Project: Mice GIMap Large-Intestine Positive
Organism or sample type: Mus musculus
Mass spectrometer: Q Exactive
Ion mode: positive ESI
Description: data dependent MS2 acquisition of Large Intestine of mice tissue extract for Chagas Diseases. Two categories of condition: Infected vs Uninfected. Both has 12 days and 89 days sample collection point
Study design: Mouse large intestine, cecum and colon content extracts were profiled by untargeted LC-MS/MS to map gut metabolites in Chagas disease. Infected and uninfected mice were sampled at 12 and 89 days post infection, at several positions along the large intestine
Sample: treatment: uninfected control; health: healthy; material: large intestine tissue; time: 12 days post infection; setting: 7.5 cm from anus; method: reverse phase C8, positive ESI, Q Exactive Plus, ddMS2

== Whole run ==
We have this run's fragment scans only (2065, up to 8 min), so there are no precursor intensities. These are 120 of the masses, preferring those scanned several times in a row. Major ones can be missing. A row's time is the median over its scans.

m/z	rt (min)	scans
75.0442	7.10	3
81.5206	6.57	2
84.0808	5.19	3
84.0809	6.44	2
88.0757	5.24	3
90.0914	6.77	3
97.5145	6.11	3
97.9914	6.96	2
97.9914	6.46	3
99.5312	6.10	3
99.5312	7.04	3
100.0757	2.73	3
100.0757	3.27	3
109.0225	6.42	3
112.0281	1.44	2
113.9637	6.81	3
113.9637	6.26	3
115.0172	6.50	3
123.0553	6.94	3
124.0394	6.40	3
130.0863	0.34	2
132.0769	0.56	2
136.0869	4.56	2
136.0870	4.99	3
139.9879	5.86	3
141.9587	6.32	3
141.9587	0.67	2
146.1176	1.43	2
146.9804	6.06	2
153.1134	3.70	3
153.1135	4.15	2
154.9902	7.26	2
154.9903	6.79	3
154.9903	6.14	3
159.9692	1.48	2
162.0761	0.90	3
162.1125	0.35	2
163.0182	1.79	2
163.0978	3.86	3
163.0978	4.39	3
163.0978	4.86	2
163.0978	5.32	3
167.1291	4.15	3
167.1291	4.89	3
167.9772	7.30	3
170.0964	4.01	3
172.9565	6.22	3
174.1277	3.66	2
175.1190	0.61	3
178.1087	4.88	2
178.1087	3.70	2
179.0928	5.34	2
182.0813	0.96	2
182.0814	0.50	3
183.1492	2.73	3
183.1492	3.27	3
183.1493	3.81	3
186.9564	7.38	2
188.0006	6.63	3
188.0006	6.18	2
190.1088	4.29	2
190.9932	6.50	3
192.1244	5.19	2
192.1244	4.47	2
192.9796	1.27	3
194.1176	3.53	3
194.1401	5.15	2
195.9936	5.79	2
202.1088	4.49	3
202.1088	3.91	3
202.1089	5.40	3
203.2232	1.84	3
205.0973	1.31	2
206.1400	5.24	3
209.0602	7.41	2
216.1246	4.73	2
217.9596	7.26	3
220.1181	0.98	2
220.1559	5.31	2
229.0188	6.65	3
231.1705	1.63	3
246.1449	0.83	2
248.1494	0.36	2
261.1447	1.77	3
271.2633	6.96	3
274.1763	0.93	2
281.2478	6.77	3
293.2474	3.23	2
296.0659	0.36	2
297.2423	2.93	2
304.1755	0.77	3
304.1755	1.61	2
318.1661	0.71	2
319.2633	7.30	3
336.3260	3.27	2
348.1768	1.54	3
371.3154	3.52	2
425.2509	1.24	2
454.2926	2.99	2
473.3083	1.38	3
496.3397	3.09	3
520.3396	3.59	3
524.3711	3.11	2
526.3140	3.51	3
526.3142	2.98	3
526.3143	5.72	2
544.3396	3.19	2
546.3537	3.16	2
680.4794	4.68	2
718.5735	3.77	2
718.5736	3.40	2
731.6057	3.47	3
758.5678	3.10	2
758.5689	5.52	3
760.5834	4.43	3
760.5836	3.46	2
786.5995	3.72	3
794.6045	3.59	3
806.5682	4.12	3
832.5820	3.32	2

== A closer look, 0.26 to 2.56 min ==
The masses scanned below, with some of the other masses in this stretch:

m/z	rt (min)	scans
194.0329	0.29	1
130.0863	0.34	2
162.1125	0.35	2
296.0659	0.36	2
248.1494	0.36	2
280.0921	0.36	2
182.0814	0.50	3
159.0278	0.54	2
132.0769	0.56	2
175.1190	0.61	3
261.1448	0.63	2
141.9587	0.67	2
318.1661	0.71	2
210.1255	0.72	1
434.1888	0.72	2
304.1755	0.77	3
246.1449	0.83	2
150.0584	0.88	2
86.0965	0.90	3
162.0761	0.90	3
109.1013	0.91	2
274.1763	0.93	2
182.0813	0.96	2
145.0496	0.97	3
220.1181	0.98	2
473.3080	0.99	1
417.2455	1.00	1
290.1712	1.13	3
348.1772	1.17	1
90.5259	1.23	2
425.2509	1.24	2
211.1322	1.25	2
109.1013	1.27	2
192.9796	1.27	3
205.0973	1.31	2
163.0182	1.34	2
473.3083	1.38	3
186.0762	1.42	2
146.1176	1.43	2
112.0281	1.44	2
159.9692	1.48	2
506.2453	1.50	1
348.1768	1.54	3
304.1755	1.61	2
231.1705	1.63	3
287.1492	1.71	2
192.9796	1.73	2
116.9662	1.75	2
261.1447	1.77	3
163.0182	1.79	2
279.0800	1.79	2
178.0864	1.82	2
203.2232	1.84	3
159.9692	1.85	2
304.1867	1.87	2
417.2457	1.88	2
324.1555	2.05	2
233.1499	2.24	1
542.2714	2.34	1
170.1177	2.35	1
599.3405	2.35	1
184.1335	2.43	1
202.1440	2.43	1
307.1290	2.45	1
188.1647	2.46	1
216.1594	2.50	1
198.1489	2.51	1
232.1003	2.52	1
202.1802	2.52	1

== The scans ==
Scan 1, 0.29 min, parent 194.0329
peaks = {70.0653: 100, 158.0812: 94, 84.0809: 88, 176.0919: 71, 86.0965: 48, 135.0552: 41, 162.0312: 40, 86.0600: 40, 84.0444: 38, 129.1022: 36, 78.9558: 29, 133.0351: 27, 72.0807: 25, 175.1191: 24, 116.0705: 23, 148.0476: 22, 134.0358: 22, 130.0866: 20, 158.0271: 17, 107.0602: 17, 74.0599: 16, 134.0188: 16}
Tentatively histidine, NC(Cc1c[nH]cn1)C(=O)O (C6H9N3O2, [M+K]+).

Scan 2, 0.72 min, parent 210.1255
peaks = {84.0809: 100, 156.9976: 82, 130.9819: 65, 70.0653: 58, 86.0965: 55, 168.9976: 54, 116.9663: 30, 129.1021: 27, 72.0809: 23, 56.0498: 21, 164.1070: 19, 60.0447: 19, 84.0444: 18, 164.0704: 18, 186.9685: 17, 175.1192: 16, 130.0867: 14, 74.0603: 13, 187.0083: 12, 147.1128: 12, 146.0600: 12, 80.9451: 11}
Fragments with one fitting formula: 164.1070 C10H14NO+, 147.1128 C6H15N2O2+, 130.0867 C6H12NO2+, 129.1021 C6H13N2O+, 86.0965 C5H12N+, 84.0809 C5H10N+, 84.0444 C4H6NO+, 74.0603 C3H8NO+, 72.0809 C4H10N+, 70.0653 C4H8N+, 60.0447 C2H6NO+, 56.0498 C3H6N+. Often a marker: 86.0965 (leucine or isoleucine immonium), 84.0809 (lysine or pipecolate immonium), 84.0444 (glutamate or glutamine fragment); isomers are possible.

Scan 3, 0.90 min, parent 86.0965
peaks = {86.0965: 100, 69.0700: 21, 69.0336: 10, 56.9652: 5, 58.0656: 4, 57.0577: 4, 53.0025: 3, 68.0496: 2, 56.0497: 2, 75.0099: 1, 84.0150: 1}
Ion formula C5H12N+; adduct and structure open. May be an in-source fragment. Confidence 1.00.
Fragment ions:
  56.0497: C3H6N+ (loss of C2H6)
  58.0656: C3H8N+ (loss of C2H4)
  69.0700: C5H9+ (loss of NH3)
  86.0965: C5H12N+ precursor

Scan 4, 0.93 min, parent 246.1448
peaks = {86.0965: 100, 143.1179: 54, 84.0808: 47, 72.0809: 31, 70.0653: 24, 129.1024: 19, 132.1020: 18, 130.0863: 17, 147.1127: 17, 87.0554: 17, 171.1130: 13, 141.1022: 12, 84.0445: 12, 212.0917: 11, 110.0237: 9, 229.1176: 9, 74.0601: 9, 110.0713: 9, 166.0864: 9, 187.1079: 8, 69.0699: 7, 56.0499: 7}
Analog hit: Lysylproline | NCCCCC(N)C(=O)N1CCCC1C(=O)O | [M+H]+ | delta +1.9793 | +O -CH2. (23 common, 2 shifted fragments) So [M+H]+ of C10H19N3O4. The link is tentative.
Fragment ions:
  56.0499: C3H6N+
  69.0699: C5H9+
  70.0653: C4H8N+
  72.0809: C4H10N+
  74.0601: C3H8NO+
  84.0445: C4H6NO+
  84.0808: C5H10N+
  86.0965: C5H12N+
  87.0554: C3H7N2O+
  129.1024: C6H13N2O+
  130.0863: C6H12NO2+
  132.1020: C6H14NO2+
  141.1022: C7H13N2O+
  143.1179: C7H15N2O+
  147.1127: C6H15N2O2+ (loss of C4H5NO2)
  166.0864: C9H12NO2+
  171.1130: C8H15N2O2+ (loss of C2H5NO2)
  187.1079: C8H15N2O3+ (loss of C2H5NO)
  229.1176: C10H17N2O4+ (loss of NH3)

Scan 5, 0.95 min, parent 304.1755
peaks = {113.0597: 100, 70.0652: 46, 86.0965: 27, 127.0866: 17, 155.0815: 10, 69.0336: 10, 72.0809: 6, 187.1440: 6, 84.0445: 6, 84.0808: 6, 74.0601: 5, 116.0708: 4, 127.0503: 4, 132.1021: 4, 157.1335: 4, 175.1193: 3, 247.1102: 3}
Ion formula C14H26NO6+; adduct and structure open. Confidence 0.98. Likely class: Carboxylic acids and derivatives.
Fragment ions:
  69.0336: C4H5O+
  113.0597: C6H9O2+

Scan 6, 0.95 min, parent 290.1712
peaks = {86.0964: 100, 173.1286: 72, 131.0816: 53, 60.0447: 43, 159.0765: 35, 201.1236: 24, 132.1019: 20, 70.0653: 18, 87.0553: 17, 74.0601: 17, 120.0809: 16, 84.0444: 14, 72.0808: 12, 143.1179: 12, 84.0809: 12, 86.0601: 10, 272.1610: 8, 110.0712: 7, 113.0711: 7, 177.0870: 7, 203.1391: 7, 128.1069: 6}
C12H24N3O5+; most likely C12H23N3O5 as [M+H]+. No structure assigned. Confidence 0.97.
Fragment ions:
  60.0447: C2H6NO+
  70.0653: C4H8N+
  72.0808: C4H10N+
  74.0601: C3H8NO+
  84.0444: C4H6NO+
  84.0809: C5H10N+
  86.0601: C4H8NO+
  86.0964: C5H12N+
  87.0553: C3H7N2O+
  110.0712: C5H8N3+
  113.0711: C5H9N2O+
  120.0809: C8H10N+
  128.1069: C7H14NO+
  131.0816: C5H11N2O2+
  132.1019: C6H14NO2+
  143.1179: C7H15N2O+
  159.0765: C6H11N2O3+
  173.1286: C8H17N2O2+
  177.0870: C6H13N2O4+
  201.1236: C9H17N2O3+ (loss of C3H7NO2)
  203.1391: C9H19N2O3+ (loss of C3H5NO2)
  272.1610: C12H22N3O4+ (loss of H2O)

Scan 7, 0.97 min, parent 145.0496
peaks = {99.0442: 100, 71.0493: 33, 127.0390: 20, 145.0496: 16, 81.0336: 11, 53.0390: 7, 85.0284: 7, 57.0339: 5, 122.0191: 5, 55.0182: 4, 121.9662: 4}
Ion formula C6H9O4+; adduct and structure open. Confidence 1.00.
Fragment ions:
  53.0390: C4H5+ (loss of C2H4O4)
  55.0182: C3H3O+ (loss of C3H6O3)
  57.0339: C3H5O+ (loss of C3H4O3)
  71.0493: C4H7O+ (loss of C2H2O3)
  81.0336: C5H5O+ (loss of CH2O2 + H2O)
  85.0284: C4H5O2+ (loss of C2H4O2)
  99.0442: C5H7O2+ (loss of CH2O2)
  127.0390: C6H7O3+ (loss of H2O)
  145.0496: C6H9O4+ precursor

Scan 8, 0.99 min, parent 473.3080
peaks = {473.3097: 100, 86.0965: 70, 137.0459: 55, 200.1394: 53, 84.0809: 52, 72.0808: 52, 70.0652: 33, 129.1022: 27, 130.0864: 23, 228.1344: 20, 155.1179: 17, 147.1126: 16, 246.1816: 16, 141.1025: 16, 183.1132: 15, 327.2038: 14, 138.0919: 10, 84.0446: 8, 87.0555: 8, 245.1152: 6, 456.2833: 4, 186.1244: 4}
C21H41N6O6+; most likely C21H40N6O6 as [M+H]+. No structure assigned. Confidence 1.00. Likely class: Polypeptides.
Fragment ions:
  70.0652: C4H8N+
  72.0808: C4H10N+
  84.0446: C4H6NO+
  84.0809: C5H10N+
  86.0965: C5H12N+
  87.0555: C3H7N2O+
  129.1022: C6H13N2O+
  130.0864: C6H12NO2+
  137.0459: C5H5N4O+
  138.0919: C8H12NO+
  141.1025: C7H13N2O+
  147.1126: C6H15N2O2+
  155.1179: C8H15N2O+
  183.1132: C9H15N2O2+
  186.1244: C8H16N3O2+
  200.1394: C9H18N3O2+
  228.1344: C10H18N3O3+
  245.1152: C11H13N6O+
  246.1816: C11H24N3O3+
  327.2038: C15H27N4O4+
  456.2833: C21H38N5O6+ (loss of NH3)
  473.3097: C21H41N6O6+ precursor
Candidates for C21H40N6O6 [M+H]+, with the chance of each:
  CC(C)CC(NC(=O)C(N)CC(N)=O)C(=O)NC(C(=O)NC(CCCCN)C(=O)O)C(C)C (in silico), p=0.17
  CCC(C)C(NC(=O)C(N)CC(N)=O)C(=O)NC(C(=O)NC(CCCCN)C(=O)O)C(C)C (in silico), p=0.05
  none of these, p=0.78

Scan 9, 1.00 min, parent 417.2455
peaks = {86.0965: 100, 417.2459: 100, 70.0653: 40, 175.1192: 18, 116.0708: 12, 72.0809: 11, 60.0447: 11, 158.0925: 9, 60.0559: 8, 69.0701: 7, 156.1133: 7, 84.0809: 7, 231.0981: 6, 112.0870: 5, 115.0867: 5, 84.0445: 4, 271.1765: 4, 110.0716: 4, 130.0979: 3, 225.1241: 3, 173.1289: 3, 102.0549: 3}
C17H33N6O6+; most likely C17H32N6O6 as [M+H]+. No structure assigned. Confidence 1.00. Likely class: Polypeptides.
Fragment ions:
  60.0447: C2H6NO+
  69.0701: C5H9+
  70.0653: C4H8N+
  72.0809: C4H10N+
  84.0445: C4H6NO+
  84.0809: C5H10N+
  86.0965: C5H12N+
  112.0870: C5H10N3+
  115.0867: C5H11N2O+
  116.0708: C5H10NO2+
  156.1133: C7H14N3O+
  158.0925: C6H12N3O2+
  175.1192: C6H15N4O2+
  231.0981: C9H15N2O5+
  417.2459: C17H33N6O6+ precursor

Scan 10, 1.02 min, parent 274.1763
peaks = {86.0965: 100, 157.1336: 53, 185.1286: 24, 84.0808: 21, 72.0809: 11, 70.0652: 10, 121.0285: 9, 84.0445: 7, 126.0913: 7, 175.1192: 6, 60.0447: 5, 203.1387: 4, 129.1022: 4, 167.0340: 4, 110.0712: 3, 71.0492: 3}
C12H24N3O4+; most likely C12H23N3O4 as [M+H]+. No structure assigned. Confidence 0.99. Likely class: Polypeptides.
Fragment ions:
  60.0447: C2H6NO+
  70.0652: C4H8N+
  72.0809: C4H10N+
  84.0445: C4H6NO+
  84.0808: C5H10N+
  86.0965: C5H12N+
  121.0285: C7H5O2+
  126.0913: C7H12NO+
  157.1336: C8H17N2O+
  185.1286: C9H17N2O2+ (loss of C3H7NO2)
  203.1387: C9H19N2O3+ (loss of C3H5NO)
Candidates for C12H23N3O4 [M+H]+, with the chance of each:
  Ile-Ala-Ala, CCC(C)C(N)C(=O)NC(C)C(=O)NC(C)C(=O)O, p=0.15
  Leu-Ala-Ala, CC(C)CC(N)C(=O)NC(C)C(=O)NC(C)C(=O)O, p=0.11
  none of these, p=0.74

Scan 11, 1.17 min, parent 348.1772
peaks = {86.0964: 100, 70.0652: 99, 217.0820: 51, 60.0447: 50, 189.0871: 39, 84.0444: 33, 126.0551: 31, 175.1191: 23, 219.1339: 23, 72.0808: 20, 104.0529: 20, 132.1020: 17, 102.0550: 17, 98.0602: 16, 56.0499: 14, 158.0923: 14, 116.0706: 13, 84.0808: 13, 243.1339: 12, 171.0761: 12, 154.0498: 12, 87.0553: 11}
Mass differences fit C5H7NO3 to 219.1339. Fragments with one fitting formula: 171.0761 C7H11N2O3+, 158.0923 C6H12N3O2+, 154.0498 C7H8NO3+, 132.1020 C6H14NO2+, 126.0551 C6H8NO2+, 116.0706 C5H10NO2+, 102.0550 C4H8NO2+, 98.0602 C5H8NO+, 87.0553 C3H7N2O+, 86.0964 C5H12N+, 84.0808 C5H10N+, 84.0444 C4H6NO+, 72.0808 C4H10N+, 70.0652 C4H8N+, 60.0447 C2H6NO+, 56.0499 C3H6N+. Often a marker: 86.0964 (leucine or isoleucine immonium), 84.0444 (glutamate or glutamine fragment), 70.0652 (proline immonium); isomers are possible.

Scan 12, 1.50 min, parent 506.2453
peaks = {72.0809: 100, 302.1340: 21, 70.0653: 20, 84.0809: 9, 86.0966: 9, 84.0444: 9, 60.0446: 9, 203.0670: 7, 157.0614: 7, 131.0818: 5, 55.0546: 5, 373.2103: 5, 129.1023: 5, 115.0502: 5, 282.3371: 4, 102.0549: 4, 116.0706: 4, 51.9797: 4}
C20H36N5O10+; most likely C20H35N5O10 as [M+H]+. No structure assigned. Confidence 0.90.
Fragment ions:
  55.0546: C4H7+
  60.0446: C2H6NO+
  70.0653: C4H8N+
  72.0809: C4H10N+
  84.0444: C4H6NO+
  84.0809: C5H10N+
  86.0966: C5H12N+
  115.0502: C4H7N2O2+
  129.1023: C6H13N2O+
  131.0818: C5H11N2O2+
  157.0614: C6H9N2O3+
  203.0670: C7H11N2O5+
  302.1340: C12H20N3O6+
Candidates for C20H35N5O10 [M+H]+, with the chance of each:
  CC(C)C(NC(=O)C(CO)NC(=O)C(N)CC(=O)O)C(=O)NC(C(=O)NC(CO)C(=O)O)C(C)C (in silico), p=0.13
  none of these, p=0.87

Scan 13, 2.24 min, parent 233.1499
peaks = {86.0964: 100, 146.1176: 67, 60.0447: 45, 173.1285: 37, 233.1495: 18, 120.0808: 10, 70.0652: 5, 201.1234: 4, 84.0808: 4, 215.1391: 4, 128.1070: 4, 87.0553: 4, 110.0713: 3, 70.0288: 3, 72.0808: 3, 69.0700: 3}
Ion formula C10H21N2O4+; adduct and structure open. Confidence 1.00. Likely class: Carboxylic acids and derivatives.
Fragment ions:
  60.0447: C2H6NO+
  70.0652: C4H8N+
  86.0964: C5H12N+
  120.0808: C8H10N+
  146.1176: C7H16NO2+ (loss of C3H5NO2)
  173.1285: C8H17N2O2+ (loss of C2H4O2)
  233.1495: C10H21N2O4+ precursor

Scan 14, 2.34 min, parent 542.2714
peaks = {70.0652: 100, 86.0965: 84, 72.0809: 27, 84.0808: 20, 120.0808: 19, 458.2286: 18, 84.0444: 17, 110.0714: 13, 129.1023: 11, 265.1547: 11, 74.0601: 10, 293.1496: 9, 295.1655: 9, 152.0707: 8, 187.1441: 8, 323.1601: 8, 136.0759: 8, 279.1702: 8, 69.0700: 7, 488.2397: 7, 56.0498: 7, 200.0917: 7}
C25H40N3O10+; most likely C25H39N3O10 as [M+H]+. No structure assigned. Confidence 0.92. Likely class: Carboxylic acids and derivatives.
Fragment ions:
  56.0498: C3H6N+
  69.0700: C5H9+
  70.0652: C4H8N+
  72.0809: C4H10N+
  74.0601: C3H8NO+
  84.0444: C4H6NO+
  84.0808: C5H10N+
  86.0965: C5H12N+
  110.0714: C5H8N3+
  120.0808: C8H10N+
  129.1023: C6H13N2O+
  136.0759: C8H10NO+
  152.0707: C8H10NO2+
  187.1441: C9H19N2O2+
  200.0917: C9H14NO4+
  265.1547: C14H21N2O3+
  279.1702: C15H23N2O3+
  293.1496: C15H21N2O4+
  295.1655: C15H23N2O4+
  323.1601: C16H23N2O5+
  458.2286: C24H32N3O6+
  488.2397: C25H34N3O7+ (loss of 3 H2O)
Candidates for C25H39N3O10 [M+H]+, with the chance of each:
  CCC(C)C(NC(=O)C(NCC(=O)C(O)C(O)C(O)CO)C(C)O)C(=O)NC(Cc1ccccc1)C(=O)O (in silico), p=0.17
  none of these, p=0.83

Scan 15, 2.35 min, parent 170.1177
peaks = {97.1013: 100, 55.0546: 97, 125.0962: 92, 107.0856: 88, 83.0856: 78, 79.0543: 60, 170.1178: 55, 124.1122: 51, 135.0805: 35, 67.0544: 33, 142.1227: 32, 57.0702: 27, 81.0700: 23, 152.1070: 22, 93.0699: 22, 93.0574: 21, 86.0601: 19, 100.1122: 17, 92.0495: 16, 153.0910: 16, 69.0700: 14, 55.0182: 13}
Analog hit: Azelaic acid | O=C(O)CCCCCCCC(=O)O | [M+H-H2O]+ | delta -0.9840 | +HN -O. 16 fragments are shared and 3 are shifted. Ion formula C9H16NO2+. The link is tentative.
Fragment ions:
  55.0182: C3H3O+
  55.0546: C4H7+
  67.0544: C5H7+
  69.0700: C5H9+
  79.0543: C6H7+ (loss of C3H9NO2)
  81.0700: C6H9+ (loss of C3H7NO2)
  83.0856: C6H11+ (loss of C3H5NO2)
  86.0601: C4H8NO+ (loss of C5H8O)
  93.0699: C7H9+ (loss of C2H7NO2)
  97.1013: C7H13+ (loss of C2H3NO2)
  100.1122: C6H14N+ (loss of C3H2O2)
  107.0856: C8H11+ (loss of CH5NO2)
  124.1122: C8H14N+ (loss of CH2O2)
  125.0962: C8H13O+ (loss of CH3NO)
  135.0805: C9H11O+ (loss of H2O + NH3)
  170.1178: C9H16NO2+ precursor

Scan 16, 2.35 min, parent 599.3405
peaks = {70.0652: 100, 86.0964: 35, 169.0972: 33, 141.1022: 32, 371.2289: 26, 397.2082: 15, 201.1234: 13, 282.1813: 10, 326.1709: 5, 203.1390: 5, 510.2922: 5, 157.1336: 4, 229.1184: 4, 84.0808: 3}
C27H47N6O9+; most likely C27H46N6O9 as [M+H]+. No structure assigned. Confidence 0.99. Likely class: Polypeptides.
Fragment ions:
  70.0652: C4H8N+
  86.0964: C5H12N+
  141.1022: C7H13N2O+
  157.1336: C8H17N2O+
  169.0972: C8H13N2O2+
  201.1234: C9H17N2O3+
  203.1390: C9H19N2O3+
  282.1813: C14H24N3O3+
  326.1709: C15H24N3O5+
  397.2082: C18H29N4O6+
  510.2922: C24H40N5O7+ (loss of C3H7NO2)

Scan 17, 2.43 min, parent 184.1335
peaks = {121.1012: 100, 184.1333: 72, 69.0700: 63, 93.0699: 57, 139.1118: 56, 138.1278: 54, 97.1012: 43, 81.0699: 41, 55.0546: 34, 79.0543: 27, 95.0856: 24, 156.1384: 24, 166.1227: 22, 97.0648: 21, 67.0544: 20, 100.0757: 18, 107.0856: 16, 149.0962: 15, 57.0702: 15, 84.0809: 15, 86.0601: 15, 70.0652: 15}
Ion formula C10H18NO2+; adduct and structure open. Confidence 1.00.
Fragment ions:
  55.0546: C4H7+
  57.0702: C4H9+
  67.0544: C5H7+
  69.0700: C5H9+
  70.0652: C4H8N+
  79.0543: C6H7+
  81.0699: C6H9+
  84.0809: C5H10N+
  86.0601: C4H8NO+ (loss of C6H10O)
  93.0699: C7H9+ (loss of C3H9NO2)
  95.0856: C7H11+ (loss of C3H7NO2)
  97.0648: C6H9O+ (loss of C4H9NO)
  97.1012: C7H13+ (loss of C3H5NO2)
  100.0757: C5H10NO+ (loss of C5H8O)
  107.0856: C8H11+ (loss of C2H7NO2)
  121.1012: C9H13+ (loss of CH5NO2)
  138.1278: C9H16N+ (loss of CH2O2)
  139.1118: C9H15O+ (loss of CH3NO)
  149.0962: C10H13O+ (loss of H2O + NH3)
  156.1384: C9H18NO+ (loss of CO)
  166.1227: C10H16NO+ (loss of H2O)
  184.1333: C10H18NO2+ precursor

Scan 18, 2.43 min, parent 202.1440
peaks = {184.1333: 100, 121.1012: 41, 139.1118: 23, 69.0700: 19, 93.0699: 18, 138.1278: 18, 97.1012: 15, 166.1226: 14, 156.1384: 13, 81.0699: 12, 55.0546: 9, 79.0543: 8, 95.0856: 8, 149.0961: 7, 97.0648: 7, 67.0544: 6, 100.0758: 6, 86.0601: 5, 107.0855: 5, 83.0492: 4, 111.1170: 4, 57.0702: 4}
Tentatively 10-amino-10-oxodecanoic acid, NC(=O)CCCCCCCCC(=O)O (C10H19NO3, [M+H]+). Confidence 0.60. Likely class: Fatty Acyls.
Fragment ions:
  55.0546: C4H7+
  67.0544: C5H7+
  69.0700: C5H9+
  79.0543: C6H7+
  81.0699: C6H9+
  83.0492: C5H7O+
  86.0601: C4H8NO+
  93.0699: C7H9+
  95.0856: C7H11+
  97.0648: C6H9O+
  97.1012: C7H13+
  100.0758: C5H10NO+
  107.0855: C8H11+
  121.1012: C9H13+
  138.1278: C9H16N+ (loss of CH2O2 + H2O)
  139.1118: C9H15O+ (loss of CH5NO2)
  149.0961: C10H13O+ (loss of 2 H2O + NH3)
  156.1384: C9H18NO+ (loss of CH2O2)
  166.1226: C10H16NO+ (loss of 2 H2O)
  184.1333: C10H18NO2+ (loss of H2O)
Candidates for C10H19NO3 [M+H]+, with the chance of each:
  10-amino-10-oxodecanoic acid, NC(=O)CCCCCCCCC(=O)O, p=0.60
  8-amino-3,6-dimethyl-8-oxooctanoic acid, CC(CCC(C)CC(=O)O)CC(N)=O, p=0.08
  none of these, p=0.32

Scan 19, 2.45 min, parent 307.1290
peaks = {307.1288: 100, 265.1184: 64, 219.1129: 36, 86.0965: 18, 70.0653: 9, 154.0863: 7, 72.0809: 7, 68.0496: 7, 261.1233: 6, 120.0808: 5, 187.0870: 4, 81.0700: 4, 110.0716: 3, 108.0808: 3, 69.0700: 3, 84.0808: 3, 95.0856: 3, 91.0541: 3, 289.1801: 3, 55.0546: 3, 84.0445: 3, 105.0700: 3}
Tentative composition C15H19N2O5+. Confidence 0.80.
Fragment ions:
  55.0546: C4H7+
  68.0496: C4H6N+
  69.0700: C5H9+
  70.0653: C4H8N+
  72.0809: C4H10N+
  81.0700: C6H9+
  84.0445: C4H6NO+
  84.0808: C5H10N+
  86.0965: C5H12N+
  91.0541: C7H7+
  95.0856: C7H11+
  108.0808: C7H10N+
  120.0808: C8H10N+
  154.0863: C8H12NO2+
  187.0870: C11H11N2O+
  219.1129: C12H15N2O2+ (loss of C3H4O3)
  261.1233: C14H17N2O3+ (loss of CH2O2)
  265.1184: C13H17N2O4+ (loss of C2H2O)
  307.1288: C15H19N2O5+ precursor

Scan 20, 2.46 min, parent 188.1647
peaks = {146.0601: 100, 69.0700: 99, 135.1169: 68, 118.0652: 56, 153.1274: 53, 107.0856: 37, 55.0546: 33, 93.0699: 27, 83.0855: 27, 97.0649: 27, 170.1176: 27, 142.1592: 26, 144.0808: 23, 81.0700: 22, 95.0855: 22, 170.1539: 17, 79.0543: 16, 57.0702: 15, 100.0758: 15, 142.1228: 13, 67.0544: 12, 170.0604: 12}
Ion formula C10H22NO2+; adduct and structure open. Confidence 1.00.
Fragment ions:
  55.0546: C4H7+
  57.0702: C4H9+
  67.0544: C5H7+
  69.0700: C5H9+
  79.0543: C6H7+
  81.0700: C6H9+
  83.0855: C6H11+
  93.0699: C7H9+
  95.0855: C7H11+
  97.0649: C6H9O+
  107.0856: C8H11+
  135.1169: C10H15+ (loss of 2 H2O + NH3)
  153.1274: C10H17O+ (loss of H2O + NH3)
  170.1539: C10H20NO+ (loss of H2O)

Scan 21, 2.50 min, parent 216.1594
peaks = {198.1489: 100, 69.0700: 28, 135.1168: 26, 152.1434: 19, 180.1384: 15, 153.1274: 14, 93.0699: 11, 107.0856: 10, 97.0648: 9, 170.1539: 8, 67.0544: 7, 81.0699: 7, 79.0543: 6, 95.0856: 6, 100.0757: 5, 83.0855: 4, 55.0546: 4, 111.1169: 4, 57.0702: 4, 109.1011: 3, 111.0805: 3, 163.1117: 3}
Level 3: related to the [M+H]+ ion of a known compound, CCCC(C)CC(CN)CC(=O)O, with +CO (+27.9949 Da). (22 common, 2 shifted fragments) Formula C11H21NO3, [M+H]+. Treat the relationship as a lead only.
Fragment ions:
  55.0546: C4H7+
  57.0702: C4H9+
  67.0544: C5H7+
  69.0700: C5H9+
  79.0543: C6H7+
  81.0699: C6H9+
  83.0855: C6H11+
  93.0699: C7H9+
  95.0856: C7H11+
  97.0648: C6H9O+
  100.0757: C5H10NO+
  107.0856: C8H11+
  109.1011: C8H13+
  111.0805: C7H11O+
  111.1169: C8H15+
  135.1168: C10H15+
  152.1434: C10H18N+ (loss of CH2O2 + H2O)
  153.1274: C10H17O+ (loss of CH5NO2)
  163.1117: C11H15O+ (loss of 2 H2O + NH3)
  170.1539: C10H20NO+ (loss of CH2O2)
  180.1384: C11H18NO+ (loss of 2 H2O)
  198.1489: C11H20NO2+ (loss of H2O)

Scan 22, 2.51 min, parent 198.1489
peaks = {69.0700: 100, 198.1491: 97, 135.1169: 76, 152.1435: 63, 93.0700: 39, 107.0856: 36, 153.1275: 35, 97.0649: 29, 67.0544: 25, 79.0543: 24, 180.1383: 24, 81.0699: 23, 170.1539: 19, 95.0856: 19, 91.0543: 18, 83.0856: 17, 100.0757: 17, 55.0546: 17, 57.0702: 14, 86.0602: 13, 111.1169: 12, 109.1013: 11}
Comes out with scan 21, and the two masses fit one molecule, C11H21NO3, as [M+H]+ there and [M+H-H2O]+ here. The ion is then C11H20NO2+.
Fragment ions:
  55.0546: C4H7+
  57.0702: C4H9+
  67.0544: C5H7+
  69.0700: C5H9+
  79.0543: C6H7+
  81.0699: C6H9+
  83.0856: C6H11+
  86.0602: C4H8NO+
  91.0543: C7H7+
  93.0700: C7H9+
  95.0856: C7H11+
  97.0649: C6H9O+
  100.0757: C5H10NO+ (loss of C6H10O)
  107.0856: C8H11+ (loss of C3H9NO2)
  109.1013: C8H13+ (loss of C3H7NO2)
  111.1169: C8H15+ (loss of C3H5NO2)
  135.1169: C10H15+ (loss of CH5NO2)
  152.1435: C10H18N+ (loss of CH2O2)
  153.1275: C10H17O+ (loss of CH3NO)
  170.1539: C10H20NO+ (loss of CO)
  180.1383: C11H18NO+ (loss of H2O)
  198.1491: C11H20NO2+ precursor

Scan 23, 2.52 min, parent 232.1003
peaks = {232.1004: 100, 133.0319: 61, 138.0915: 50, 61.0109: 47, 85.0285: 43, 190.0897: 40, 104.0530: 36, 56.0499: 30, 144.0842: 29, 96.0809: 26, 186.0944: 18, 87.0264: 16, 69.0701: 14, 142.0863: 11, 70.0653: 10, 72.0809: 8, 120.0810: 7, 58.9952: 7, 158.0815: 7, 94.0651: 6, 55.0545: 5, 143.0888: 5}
Ion formula C10H18NO3S+; adduct and structure open. Confidence 0.96.
Fragment ions:
  55.0545: C4H7+
  56.0499: C3H6N+
  58.9952: C2H3S+
  61.0109: C2H5S+
  69.0701: C5H9+
  70.0653: C4H8N+
  72.0809: C4H10N+
  85.0285: C4H5O2+
  87.0264: C4H7S+
  94.0651: C6H8N+
  96.0809: C6H10N+
  104.0530: C4H10NS+
  120.0810: C8H10N+
  133.0319: C5H9O2S+ (loss of C5H9NO)
  138.0915: C8H12NO+ (loss of C2H6O2S)
  142.0863: C7H12NO2+ (loss of C3H6OS)
  144.0842: C7H14NS+ (loss of C3H4O3)
  158.0815: C7H12NO3+ (loss of C3H6S)
  186.0944: C9H16NOS+ (loss of CH2O2)
  190.0897: C8H16NO2S+ (loss of C2H2O)
  232.1004: C10H18NO3S+ precursor
Candidates for C10H17NO3S [M+H]+, with the chance of each:
  CSCCC(NC(C)=CC(C)=O)C(=O)O (in silico), p=0.17
  none of these, p=0.83

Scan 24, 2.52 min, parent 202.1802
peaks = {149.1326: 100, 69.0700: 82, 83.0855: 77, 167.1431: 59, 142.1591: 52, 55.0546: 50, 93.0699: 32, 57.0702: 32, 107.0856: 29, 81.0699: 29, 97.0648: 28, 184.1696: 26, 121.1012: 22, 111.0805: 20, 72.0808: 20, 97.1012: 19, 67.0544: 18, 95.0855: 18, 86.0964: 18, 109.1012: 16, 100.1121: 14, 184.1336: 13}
Ion formula C11H24NO2+; adduct and structure open. Confidence 1.00.
Fragment ions:
  55.0546: C4H7+
  57.0702: C4H9+
  67.0544: C5H7+
  69.0700: C5H9+
  72.0808: C4H10N+
  81.0699: C6H9+
  83.0855: C6H11+
  86.0964: C5H12N+
  93.0699: C7H9+
  95.0855: C7H11+
  97.0648: C6H9O+
  97.1012: C7H13+
  100.1121: C6H14N+
  107.0856: C8H11+
  109.1012: C8H13+
  111.0805: C7H11O+
  121.1012: C9H13+
  142.1591: C9H20N+ (loss of C2H4O2)
  149.1326: C11H17+ (loss of 2 H2O + NH3)
  167.1431: C11H19O+ (loss of H2O + NH3)
  184.1696: C11H22NO+ (loss of H2O)

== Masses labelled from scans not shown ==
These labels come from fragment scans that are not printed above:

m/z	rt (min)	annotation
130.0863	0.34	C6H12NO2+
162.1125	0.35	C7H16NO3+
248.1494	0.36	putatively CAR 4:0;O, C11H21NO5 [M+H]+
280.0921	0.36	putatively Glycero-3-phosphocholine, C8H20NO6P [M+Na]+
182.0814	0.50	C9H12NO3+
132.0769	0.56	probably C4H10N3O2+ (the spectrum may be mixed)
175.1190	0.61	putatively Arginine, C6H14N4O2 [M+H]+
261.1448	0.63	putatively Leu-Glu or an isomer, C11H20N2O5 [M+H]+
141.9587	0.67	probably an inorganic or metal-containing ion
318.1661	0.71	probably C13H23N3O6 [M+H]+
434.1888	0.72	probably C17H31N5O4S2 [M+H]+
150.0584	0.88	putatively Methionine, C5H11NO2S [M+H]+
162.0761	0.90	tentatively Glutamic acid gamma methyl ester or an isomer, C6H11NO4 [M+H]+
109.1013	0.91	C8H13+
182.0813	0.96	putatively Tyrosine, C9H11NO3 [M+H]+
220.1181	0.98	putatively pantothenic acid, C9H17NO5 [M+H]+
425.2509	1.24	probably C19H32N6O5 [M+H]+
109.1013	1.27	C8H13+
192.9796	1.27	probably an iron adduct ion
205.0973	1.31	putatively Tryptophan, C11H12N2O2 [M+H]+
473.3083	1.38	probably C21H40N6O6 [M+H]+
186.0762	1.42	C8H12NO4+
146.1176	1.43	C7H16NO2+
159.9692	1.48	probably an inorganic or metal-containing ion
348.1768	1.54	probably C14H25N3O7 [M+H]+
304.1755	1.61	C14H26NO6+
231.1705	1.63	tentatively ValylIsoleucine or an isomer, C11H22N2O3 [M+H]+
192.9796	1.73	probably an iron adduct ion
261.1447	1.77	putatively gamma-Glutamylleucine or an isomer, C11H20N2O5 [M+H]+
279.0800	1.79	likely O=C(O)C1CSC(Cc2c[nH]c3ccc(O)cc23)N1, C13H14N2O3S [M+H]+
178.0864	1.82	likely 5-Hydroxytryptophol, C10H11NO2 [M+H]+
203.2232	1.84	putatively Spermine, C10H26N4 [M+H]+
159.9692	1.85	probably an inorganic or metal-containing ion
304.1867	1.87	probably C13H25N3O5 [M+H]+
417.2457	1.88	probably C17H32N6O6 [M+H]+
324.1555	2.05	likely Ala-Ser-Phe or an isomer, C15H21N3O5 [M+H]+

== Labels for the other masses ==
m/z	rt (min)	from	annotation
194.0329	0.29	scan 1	tentatively histidine, C6H9N3O2 [M+K]+
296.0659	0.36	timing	probably [M+K]+ of the molecule that gives 280.0921 (putatively Glycero-3-phosphocholine)
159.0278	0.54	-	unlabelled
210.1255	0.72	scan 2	unlabelled
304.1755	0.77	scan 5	C14H26NO6+
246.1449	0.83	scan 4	probably C10H19N3O4 [M+H]+
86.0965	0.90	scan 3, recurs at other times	C5H12N+ (perhaps background, or a peak's tail)
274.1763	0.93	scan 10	probably C12H23N3O4 [M+H]+
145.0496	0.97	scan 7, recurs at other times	C6H9O4+ (perhaps background, or a peak's tail)
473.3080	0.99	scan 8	probably C21H40N6O6 [M+H]+
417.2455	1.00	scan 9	probably C17H32N6O6 [M+H]+
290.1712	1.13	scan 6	probably C12H23N3O5 [M+H]+
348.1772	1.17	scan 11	unlabelled
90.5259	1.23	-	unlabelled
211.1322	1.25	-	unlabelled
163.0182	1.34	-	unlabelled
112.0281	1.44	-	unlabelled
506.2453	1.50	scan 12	probably C20H35N5O10 [M+H]+
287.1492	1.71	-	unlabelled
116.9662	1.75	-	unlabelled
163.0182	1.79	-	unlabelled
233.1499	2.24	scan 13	C10H21N2O4+
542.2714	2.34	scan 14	probably C25H39N3O10 [M+H]+
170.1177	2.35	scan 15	C9H16NO2+
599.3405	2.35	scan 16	probably C27H46N6O9 [M+H]+
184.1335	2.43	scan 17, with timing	probably [M+H-H2O]+ of the molecule that gives 202.1440 (tentatively 10-amino-10-oxodecanoic acid)
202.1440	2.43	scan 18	tentatively 10-amino-10-oxodecanoic acid, C10H19NO3 [M+H]+
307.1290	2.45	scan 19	tentatively C15H19N2O5+
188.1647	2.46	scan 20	C10H22NO2+
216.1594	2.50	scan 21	probably C11H21NO3 [M+H]+
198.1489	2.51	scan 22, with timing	probably [M+H-H2O]+ of the molecule that gives 216.1594 (C11H21NO3)
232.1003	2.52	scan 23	C10H18NO3S+
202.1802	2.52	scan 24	C11H24NO2+

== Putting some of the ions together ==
- At 0.36 min, 2 masses probably come from one molecule, putatively Glycero-3-phosphocholine (C8H20NO6P): 280.0921 [M+Na]+ and 296.0659 [M+K]+.
- At 2.43 min, 2 masses probably come from one molecule, tentatively 10-amino-10-oxodecanoic acid (C10H19NO3): 202.1440 [M+H]+ and 184.1335 [M+H-H2O]+.
- At 2.50 min, 2 masses probably come from one molecule, C11H21NO3: 216.1594 [M+H]+ and 198.1489 [M+H-H2O]+.